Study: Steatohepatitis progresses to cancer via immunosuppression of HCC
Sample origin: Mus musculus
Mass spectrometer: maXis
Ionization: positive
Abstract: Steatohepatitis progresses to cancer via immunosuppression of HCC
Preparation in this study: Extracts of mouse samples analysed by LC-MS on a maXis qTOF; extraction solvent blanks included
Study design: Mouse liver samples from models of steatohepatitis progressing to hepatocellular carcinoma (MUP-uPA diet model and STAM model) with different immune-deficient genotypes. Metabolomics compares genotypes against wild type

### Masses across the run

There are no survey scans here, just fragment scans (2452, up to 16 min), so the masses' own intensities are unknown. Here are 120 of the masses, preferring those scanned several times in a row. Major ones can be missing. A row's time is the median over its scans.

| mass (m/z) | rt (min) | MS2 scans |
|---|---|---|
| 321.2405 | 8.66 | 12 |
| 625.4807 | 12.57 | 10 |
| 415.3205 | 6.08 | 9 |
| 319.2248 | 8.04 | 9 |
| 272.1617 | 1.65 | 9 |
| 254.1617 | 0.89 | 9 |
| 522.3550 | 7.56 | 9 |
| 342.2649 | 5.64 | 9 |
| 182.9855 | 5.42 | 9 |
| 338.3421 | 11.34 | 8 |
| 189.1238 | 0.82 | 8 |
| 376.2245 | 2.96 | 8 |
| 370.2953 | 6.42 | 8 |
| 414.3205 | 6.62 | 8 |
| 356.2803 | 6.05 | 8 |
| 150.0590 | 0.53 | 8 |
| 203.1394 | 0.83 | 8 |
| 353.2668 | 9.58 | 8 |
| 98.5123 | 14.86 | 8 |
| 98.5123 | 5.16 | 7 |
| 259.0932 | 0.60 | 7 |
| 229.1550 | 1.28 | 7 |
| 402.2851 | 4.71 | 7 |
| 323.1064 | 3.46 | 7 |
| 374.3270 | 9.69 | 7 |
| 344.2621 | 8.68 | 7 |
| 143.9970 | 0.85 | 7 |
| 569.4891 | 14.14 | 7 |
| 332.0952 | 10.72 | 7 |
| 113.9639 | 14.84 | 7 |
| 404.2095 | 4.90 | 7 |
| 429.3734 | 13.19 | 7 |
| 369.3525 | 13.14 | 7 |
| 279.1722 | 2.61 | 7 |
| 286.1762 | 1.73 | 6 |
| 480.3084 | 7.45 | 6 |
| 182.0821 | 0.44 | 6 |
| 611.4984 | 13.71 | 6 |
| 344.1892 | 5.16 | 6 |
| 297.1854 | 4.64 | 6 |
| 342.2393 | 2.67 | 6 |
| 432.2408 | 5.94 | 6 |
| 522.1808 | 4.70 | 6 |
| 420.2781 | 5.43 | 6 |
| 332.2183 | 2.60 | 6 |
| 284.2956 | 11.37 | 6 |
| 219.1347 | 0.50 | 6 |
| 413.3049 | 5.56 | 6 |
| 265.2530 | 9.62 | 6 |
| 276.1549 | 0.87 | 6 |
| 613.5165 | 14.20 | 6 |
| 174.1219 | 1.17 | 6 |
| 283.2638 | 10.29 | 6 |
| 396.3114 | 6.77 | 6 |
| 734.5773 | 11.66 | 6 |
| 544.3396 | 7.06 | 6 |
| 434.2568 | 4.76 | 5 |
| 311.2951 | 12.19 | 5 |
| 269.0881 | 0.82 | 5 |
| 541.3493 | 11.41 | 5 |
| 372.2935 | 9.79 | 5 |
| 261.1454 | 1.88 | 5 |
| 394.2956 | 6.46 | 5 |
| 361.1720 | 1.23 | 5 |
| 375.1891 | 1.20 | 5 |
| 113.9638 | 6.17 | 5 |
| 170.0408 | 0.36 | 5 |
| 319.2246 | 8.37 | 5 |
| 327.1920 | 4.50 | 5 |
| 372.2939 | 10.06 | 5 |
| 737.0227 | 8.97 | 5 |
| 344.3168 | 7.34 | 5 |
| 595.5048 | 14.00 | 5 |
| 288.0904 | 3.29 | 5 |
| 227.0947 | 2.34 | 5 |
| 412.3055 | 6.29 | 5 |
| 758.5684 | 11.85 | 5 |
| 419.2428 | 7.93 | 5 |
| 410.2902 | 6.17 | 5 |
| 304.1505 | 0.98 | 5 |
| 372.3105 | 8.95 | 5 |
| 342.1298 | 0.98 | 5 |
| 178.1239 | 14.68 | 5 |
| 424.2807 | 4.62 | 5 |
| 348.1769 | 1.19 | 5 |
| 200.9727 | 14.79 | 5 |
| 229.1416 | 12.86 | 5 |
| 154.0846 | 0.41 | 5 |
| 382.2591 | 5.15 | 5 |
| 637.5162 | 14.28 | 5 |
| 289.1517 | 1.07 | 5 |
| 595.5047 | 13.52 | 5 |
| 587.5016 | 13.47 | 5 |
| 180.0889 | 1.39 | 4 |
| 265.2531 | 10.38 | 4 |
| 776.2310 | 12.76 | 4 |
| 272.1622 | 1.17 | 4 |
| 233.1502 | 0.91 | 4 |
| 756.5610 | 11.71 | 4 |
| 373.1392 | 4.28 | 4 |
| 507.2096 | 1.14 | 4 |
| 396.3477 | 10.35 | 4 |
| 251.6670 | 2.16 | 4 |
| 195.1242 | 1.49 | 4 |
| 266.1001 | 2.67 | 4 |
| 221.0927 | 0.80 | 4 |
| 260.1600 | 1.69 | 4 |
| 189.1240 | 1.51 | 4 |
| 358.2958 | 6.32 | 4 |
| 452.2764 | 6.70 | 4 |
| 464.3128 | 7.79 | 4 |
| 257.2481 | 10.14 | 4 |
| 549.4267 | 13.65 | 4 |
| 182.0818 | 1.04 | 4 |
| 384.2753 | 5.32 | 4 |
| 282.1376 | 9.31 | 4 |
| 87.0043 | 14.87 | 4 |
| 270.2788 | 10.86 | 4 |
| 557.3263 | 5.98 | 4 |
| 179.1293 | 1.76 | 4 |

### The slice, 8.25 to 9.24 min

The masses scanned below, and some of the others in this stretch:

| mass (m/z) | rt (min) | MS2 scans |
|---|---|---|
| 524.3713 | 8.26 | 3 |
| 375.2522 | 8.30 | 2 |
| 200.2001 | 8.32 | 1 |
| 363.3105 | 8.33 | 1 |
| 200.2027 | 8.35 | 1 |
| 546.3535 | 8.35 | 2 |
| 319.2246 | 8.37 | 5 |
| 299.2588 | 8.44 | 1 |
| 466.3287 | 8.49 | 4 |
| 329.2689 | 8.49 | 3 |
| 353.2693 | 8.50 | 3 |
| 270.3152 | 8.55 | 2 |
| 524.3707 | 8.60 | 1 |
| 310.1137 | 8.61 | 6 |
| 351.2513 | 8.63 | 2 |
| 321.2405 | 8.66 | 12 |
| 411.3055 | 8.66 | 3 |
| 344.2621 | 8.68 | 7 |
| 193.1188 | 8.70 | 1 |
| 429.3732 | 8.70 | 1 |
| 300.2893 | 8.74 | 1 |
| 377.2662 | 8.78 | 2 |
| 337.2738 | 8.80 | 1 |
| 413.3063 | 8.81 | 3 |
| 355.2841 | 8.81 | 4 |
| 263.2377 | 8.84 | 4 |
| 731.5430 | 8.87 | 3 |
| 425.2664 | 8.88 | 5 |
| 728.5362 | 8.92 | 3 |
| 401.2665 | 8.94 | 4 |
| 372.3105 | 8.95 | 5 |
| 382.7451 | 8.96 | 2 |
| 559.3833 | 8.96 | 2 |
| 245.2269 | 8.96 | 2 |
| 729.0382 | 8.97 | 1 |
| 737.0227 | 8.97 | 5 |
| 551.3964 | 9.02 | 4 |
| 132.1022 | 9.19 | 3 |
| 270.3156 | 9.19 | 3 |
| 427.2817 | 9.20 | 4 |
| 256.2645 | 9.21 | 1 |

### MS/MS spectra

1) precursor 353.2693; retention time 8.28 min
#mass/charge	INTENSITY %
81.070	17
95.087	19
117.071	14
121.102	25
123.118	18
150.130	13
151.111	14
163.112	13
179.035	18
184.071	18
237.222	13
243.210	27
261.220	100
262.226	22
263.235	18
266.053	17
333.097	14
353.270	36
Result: A weak lead: MG 18:3, C21H36O4, [M+H]+.
Fragment ions:
  81.070 C6H9+
  95.087 C7H11+
  117.071 C9H9+
  121.102 C9H13+
  123.118 C9H15+
  151.111 C10H15O+
  163.112 C11H15O+ (C10H22O3 lost)
  237.222 C16H29O+ (C5H8O3 lost)
  243.210 C18H27+
  261.220 C18H29O+ (C3H8O3 lost)
  263.235 C18H31O+ (C3H6O3 lost)
  353.270 C21H37O4+ (precursor)

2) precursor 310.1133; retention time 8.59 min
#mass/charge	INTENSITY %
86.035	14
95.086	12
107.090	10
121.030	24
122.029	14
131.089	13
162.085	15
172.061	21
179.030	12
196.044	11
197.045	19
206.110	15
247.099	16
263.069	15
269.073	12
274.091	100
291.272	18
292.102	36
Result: The ion is C11H20NO9+.
Candidates for C11H19NO9 [M+H]+, with the chance of each:
  Aceneuramic acid, CC(=O)NC(C(O)CC(=O)C(=O)O)C(O)C(O)C(O)CO (0.26)
  N-acetylneuraminate, CC(=O)NC1C(O)CC(O)(C(=O)O)OC1C(O)C(O)CO (0.14)
  CC(=O)NC(C(O)C(O)CO)C1OC(O)(C(=O)O)CC1O (0.11)
  not listed (0.49)
Fragment ions:
  95.086 C7H11+
  121.030 C7H5O2+
  172.061 C7H10NO4+ (C4H10O5 lost)
  196.044 C5H10NO7+ (C6H10O2 lost)
  197.045 C9H9O5+
  274.091 C11H16NO7+ (2 H2O lost)
  292.102 C11H18NO8+ (H2O lost)

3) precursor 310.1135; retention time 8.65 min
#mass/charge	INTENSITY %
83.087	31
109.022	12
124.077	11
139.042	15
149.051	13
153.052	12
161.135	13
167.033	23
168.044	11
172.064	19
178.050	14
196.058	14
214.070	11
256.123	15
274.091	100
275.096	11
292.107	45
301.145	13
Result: The ion is C11H20NO9+.
Candidates for C11H19NO9 [M+H]+, with the chance of each:
  N-acetylneuraminate, CC(=O)NC1C(O)CC(O)(C(=O)O)OC1C(O)C(O)CO (0.26)
  CC(=O)NC(C(O)C(O)CO)C1OC(O)(C(=O)O)CC1O (0.20)
  Aceneuramic acid, CC(=O)NC(C(O)CC(=O)C(=O)O)C(O)C(O)C(O)CO (0.13)
  CC(=O)NC1C(O)CC2(OC1C(O)C(O)CO)OC2(O)O (0.13)
  not listed (0.28)
Fragment ions:
  83.087 C6H11+
  124.077 C7H10NO+ (C4H10O8 lost)
  167.033 C8H7O4+
  178.050 C9H8NO3+
  214.070 C9H12NO5+
  274.091 C11H16NO7+ (2 H2O lost)

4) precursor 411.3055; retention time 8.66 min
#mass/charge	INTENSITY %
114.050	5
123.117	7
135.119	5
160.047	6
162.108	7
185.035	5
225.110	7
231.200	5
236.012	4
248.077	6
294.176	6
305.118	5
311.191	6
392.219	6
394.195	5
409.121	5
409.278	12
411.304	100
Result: Low-mass fragments fit 123.117 C9H15+. No confident formula. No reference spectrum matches.

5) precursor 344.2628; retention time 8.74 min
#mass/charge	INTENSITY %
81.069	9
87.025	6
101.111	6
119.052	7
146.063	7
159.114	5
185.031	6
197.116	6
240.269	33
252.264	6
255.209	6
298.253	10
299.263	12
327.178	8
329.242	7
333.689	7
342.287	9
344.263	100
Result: Best ion formula, uncertain: C19H38NO2S+. This scan alone may not settle the call.

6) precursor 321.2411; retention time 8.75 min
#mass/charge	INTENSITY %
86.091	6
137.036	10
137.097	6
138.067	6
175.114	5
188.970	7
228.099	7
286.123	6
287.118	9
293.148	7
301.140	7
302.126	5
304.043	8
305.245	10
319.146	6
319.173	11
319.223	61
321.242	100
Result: Best ion formula, uncertain: C20H33O3+. This scan alone may not settle the call.

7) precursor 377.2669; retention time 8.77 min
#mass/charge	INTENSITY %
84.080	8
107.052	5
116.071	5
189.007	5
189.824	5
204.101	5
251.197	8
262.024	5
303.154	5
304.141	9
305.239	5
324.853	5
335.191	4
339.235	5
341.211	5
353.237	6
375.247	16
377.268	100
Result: Low-mass fragments fit 116.071 C5H10NO2+, 84.080 C5H10N+. No confident formula. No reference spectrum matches.

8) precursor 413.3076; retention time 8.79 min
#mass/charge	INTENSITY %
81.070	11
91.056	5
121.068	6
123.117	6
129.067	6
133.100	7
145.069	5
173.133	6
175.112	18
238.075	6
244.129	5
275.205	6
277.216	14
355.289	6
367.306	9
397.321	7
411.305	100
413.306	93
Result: Best ion formula, uncertain: C27H41O3+. This scan alone may not settle the call.

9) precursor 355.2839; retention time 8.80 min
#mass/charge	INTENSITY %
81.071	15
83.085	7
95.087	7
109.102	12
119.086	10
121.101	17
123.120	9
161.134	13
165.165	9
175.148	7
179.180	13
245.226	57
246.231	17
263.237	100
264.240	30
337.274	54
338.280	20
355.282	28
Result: C21H38O4, seen as [M+H]+: MG 18:2. Double-bond position and branching are not determined.
Fragment ions:
  81.071 C6H9+
  83.085 C6H11+
  95.087 C7H11+
  109.102 C8H13+
  119.086 C9H11+
  121.101 C9H13+
  161.134 C12H17+
  165.165 C12H21+ (C9H18O4 lost)
  175.148 C13H19+
  179.180 C13H23+ (C8H16O4 lost)
  245.226 C18H29+
  263.237 C18H31O+ (C3H8O3 lost)
  337.274 C21H37O3+ (H2O lost)
  355.282 C21H39O4+ (precursor)

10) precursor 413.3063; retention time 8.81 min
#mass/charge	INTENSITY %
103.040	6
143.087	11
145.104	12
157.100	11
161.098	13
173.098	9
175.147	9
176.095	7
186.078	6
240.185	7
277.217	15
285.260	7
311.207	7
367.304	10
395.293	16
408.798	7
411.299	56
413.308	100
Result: Best ion formula, uncertain: C27H41O3+.

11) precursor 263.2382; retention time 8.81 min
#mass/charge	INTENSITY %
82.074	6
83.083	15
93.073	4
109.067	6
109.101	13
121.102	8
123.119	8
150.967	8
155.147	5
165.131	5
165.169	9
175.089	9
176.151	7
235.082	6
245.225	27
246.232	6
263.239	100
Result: The ion is C18H31O+. This scan alone may not settle the call.

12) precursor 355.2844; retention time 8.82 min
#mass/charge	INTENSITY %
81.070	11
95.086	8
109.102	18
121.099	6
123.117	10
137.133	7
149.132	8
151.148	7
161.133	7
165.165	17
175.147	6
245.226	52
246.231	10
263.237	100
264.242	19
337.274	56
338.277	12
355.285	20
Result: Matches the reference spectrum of MG 18:2: C21H38O4, ion [M+H]+.
Fragment ions:
  81.070 C6H9+
  95.086 C7H11+
  109.102 C8H13+
  123.117 C9H15+
  137.133 C10H17+
  149.132 C11H17+
  151.148 C11H19+
  161.133 C12H17+
  165.165 C12H21+ (C9H18O4 lost)
  175.147 C13H19+
  245.226 C18H29+
  263.237 C18H31O+ (C3H8O3 lost)
  337.274 C21H37O3+ (H2O lost)
  355.285 C21H39O4+ (precursor)

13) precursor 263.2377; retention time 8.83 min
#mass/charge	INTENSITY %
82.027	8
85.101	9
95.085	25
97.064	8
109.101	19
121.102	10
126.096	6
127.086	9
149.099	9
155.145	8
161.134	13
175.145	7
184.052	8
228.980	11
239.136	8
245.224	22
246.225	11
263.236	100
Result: The ion is C18H31O+. May be an in-source fragment.

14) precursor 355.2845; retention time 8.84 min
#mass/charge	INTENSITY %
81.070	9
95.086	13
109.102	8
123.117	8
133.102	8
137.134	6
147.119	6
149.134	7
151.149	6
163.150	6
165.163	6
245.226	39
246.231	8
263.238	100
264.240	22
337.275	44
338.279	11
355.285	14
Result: C21H38O4, seen as [M+H]+: MG 18:2. Compound class: monoacylglycerol.
Fragment ions:
  81.070 C6H9+
  95.086 C7H11+
  109.102 C8H13+
  123.117 C9H15+
  133.102 C10H13+
  137.134 C10H17+
  147.119 C11H15+
  149.134 C11H17+
  151.149 C11H19+
  163.150 C12H19+ (C9H20O4 lost)
  165.163 C12H21+ (C9H18O4 lost)
  245.226 C18H29+
  263.238 C18H31O+ (C3H8O3 lost)
  337.275 C21H37O3+ (H2O lost)
  355.285 C21H39O4+ (precursor)

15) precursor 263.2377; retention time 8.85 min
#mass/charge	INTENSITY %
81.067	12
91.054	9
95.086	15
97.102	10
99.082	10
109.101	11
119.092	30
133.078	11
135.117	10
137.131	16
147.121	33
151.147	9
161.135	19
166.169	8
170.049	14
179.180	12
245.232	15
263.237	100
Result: The ion is C18H31O+. May be an in-source fragment.

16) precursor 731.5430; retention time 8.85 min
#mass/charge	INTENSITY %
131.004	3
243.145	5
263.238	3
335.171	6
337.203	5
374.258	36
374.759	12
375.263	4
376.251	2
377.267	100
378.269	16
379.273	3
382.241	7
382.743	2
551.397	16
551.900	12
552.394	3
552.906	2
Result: Elutes with scan 9, and together they fit one molecule, C21H38O4, as [M+H]+ there and [2M+Na]+ here. So this ion is probably C42H76NaO8+.
Fragment ions:
  337.203 C19H29O5+

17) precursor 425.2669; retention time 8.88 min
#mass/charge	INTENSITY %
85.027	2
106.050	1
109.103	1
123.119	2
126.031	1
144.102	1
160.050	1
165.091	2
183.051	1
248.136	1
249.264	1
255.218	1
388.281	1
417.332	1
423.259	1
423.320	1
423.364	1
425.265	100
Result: Best ion formula, uncertain: C25H38NaO4+. This ion alone may not settle the call.

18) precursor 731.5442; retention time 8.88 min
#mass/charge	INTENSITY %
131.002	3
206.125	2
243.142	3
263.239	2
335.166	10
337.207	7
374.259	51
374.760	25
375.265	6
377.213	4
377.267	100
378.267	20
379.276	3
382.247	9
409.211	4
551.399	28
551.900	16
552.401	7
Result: Comes out with scan 9, and the two masses fit one molecule, C21H38O4, as [M+H]+ there and [2M+Na]+ here. The ion is then C42H76NaO8+.
Fragment ions:
  551.399 C32H55O7+ (C10H21NaO lost)

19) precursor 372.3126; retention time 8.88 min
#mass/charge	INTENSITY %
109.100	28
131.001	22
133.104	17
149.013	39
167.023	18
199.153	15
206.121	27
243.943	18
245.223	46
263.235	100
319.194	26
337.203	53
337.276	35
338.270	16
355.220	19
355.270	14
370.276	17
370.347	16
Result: A weak lead: MG 18:2, C21H38O4, [M+NH4]+. Much of the strong signal is not assigned to this ion.

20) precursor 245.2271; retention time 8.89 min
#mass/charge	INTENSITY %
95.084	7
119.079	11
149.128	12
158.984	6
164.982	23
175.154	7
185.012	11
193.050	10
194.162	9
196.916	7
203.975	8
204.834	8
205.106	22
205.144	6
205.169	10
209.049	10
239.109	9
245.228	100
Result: Best ion formula, uncertain: C18H29+. This scan alone may not settle the call.

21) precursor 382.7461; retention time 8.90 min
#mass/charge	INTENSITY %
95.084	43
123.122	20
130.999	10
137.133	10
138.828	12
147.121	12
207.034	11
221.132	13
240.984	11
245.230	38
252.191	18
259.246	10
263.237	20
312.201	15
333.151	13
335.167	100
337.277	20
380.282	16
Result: Low-mass fragments fit 137.133 C10H17+. No confident formula. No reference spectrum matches.

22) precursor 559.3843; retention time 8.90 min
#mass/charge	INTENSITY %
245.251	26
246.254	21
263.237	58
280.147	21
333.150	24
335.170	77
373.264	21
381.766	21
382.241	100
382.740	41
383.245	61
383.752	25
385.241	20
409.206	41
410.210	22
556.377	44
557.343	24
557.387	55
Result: No confident formula. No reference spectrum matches.

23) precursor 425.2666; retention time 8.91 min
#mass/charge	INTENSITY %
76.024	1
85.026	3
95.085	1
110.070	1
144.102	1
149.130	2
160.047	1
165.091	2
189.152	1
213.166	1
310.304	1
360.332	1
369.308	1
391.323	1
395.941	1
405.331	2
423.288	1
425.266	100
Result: Best ion formula, uncertain: C25H38NaO4+. This ion alone may not settle the call.

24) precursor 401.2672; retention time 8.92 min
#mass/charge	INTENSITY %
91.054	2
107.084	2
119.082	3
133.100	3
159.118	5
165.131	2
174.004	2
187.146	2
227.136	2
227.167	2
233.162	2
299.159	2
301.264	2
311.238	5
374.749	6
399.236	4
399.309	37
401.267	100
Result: Best ion formula, uncertain: C23H38NaO4+. This scan alone may not settle the call.

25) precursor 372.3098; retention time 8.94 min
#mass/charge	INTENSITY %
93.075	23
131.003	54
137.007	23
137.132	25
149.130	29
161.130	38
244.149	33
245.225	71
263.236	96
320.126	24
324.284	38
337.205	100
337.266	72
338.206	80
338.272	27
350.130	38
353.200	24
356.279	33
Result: Best ion formula, uncertain: C21H42NO4+. Much of the strong signal is not assigned to this ion.

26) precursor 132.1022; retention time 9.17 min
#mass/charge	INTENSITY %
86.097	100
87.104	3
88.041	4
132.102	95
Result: Likely formula C6H13NO2 ([M+H]+, ion C6H14NO2+). Class: Carboxylic acids and derivatives.
Candidates for C6H13NO2 [M+H]+, with the chance of each:
  Leucine, CC(C)CC(N)C(=O)O (0.25)
  Isoleucine, CCC(C)C(N)C(=O)O (0.06)
  not listed (0.69)
Fragment ions:
  86.097 C5H12N+ (CH2O2 lost)
  132.102 C6H14NO2+ (precursor)

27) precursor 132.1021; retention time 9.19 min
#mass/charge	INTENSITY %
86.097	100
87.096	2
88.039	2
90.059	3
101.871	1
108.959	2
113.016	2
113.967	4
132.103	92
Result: Likely formula C6H13NO2 ([M+H]+, ion C6H14NO2+). Class: Carboxylic acids and derivatives.
Candidates for C6H13NO2 [M+H]+, with the chance of each:
  Leucine, CC(C)CC(N)C(=O)O (0.25)
  Isoleucine, CCC(C)C(N)C(=O)O (0.06)
  not listed (0.69)
Fragment ions:
  86.097 C5H12N+ (CH2O2 lost)
  132.103 C6H14NO2+ (precursor)

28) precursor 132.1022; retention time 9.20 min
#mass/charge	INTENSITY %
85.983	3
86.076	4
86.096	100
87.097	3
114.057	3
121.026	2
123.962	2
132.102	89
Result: Likely formula C6H13NO2 ([M+H]+, ion C6H14NO2+). Class: Carboxylic acids and derivatives.
Candidates for C6H13NO2 [M+H]+, with the chance of each:
  Leucine, CC(C)CC(N)C(=O)O (0.28)
  not listed (0.72)
Fragment ions:
  86.096 C5H12N+ (CH2O2 lost)
  132.102 C6H14NO2+ (precursor)

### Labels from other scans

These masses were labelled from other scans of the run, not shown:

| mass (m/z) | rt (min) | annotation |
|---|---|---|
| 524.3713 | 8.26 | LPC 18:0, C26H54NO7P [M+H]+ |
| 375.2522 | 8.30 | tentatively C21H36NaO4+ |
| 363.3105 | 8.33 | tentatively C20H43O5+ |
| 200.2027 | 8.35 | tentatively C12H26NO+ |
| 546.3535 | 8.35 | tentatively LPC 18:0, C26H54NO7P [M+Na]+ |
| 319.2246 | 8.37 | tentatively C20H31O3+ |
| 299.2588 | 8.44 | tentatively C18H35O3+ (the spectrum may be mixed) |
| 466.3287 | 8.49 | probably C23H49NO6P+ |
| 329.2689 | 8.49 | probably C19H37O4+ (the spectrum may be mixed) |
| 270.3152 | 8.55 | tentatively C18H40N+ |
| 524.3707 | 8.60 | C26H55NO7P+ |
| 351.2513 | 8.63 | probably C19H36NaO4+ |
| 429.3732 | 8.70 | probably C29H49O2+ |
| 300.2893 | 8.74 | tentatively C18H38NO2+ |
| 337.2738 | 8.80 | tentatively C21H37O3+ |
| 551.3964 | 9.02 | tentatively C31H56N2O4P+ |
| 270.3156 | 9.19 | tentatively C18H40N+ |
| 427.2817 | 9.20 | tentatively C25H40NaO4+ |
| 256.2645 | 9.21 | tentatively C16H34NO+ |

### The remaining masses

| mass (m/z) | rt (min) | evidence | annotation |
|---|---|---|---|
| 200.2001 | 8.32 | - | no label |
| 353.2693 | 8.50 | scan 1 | tentatively MG 18:3, C21H36O4 [M+H]+ |
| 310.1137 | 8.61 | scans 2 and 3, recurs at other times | C11H20NO9+ (perhaps background, or a peak's tail) |
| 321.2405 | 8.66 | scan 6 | tentatively C20H33O3+ |
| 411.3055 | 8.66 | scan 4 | no label |
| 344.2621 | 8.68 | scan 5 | tentatively C19H38NO2S+ |
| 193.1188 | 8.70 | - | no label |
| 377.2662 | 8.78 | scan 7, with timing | probably [M+Na]+ of the molecule that gives 355.2841 (putatively MG 18:2) |
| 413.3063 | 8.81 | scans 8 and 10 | tentatively C27H41O3+ |
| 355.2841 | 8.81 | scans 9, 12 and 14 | putatively MG 18:2, C21H38O4 [M+H]+ |
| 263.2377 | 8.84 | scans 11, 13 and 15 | probably C18H31O+ |
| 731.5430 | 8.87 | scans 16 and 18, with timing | probably [2M+Na]+ of the molecule that gives 355.2841 (putatively MG 18:2) |
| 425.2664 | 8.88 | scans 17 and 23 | tentatively C25H38NaO4+ |
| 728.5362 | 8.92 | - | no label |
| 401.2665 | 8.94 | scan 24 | tentatively C23H38NaO4+ |
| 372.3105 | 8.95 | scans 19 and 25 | tentatively MG 18:2, C21H38O4 [M+NH4]+ (the spectrum may be mixed) |
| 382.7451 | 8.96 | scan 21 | no label |
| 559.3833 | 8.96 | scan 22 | no label |
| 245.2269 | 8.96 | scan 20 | tentatively C18H29+ |
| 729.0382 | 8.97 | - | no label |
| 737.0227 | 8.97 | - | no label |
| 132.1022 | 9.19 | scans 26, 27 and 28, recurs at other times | probably C6H13NO2 [M+H]+ (perhaps background, or a peak's tail) |

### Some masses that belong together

- At 8.81 min, 3 masses probably come from one molecule, putatively MG 18:2 (C21H38O4): 355.2841 [M+H]+, 377.2662 [M+Na]+ and 731.5430 [2M+Na]+.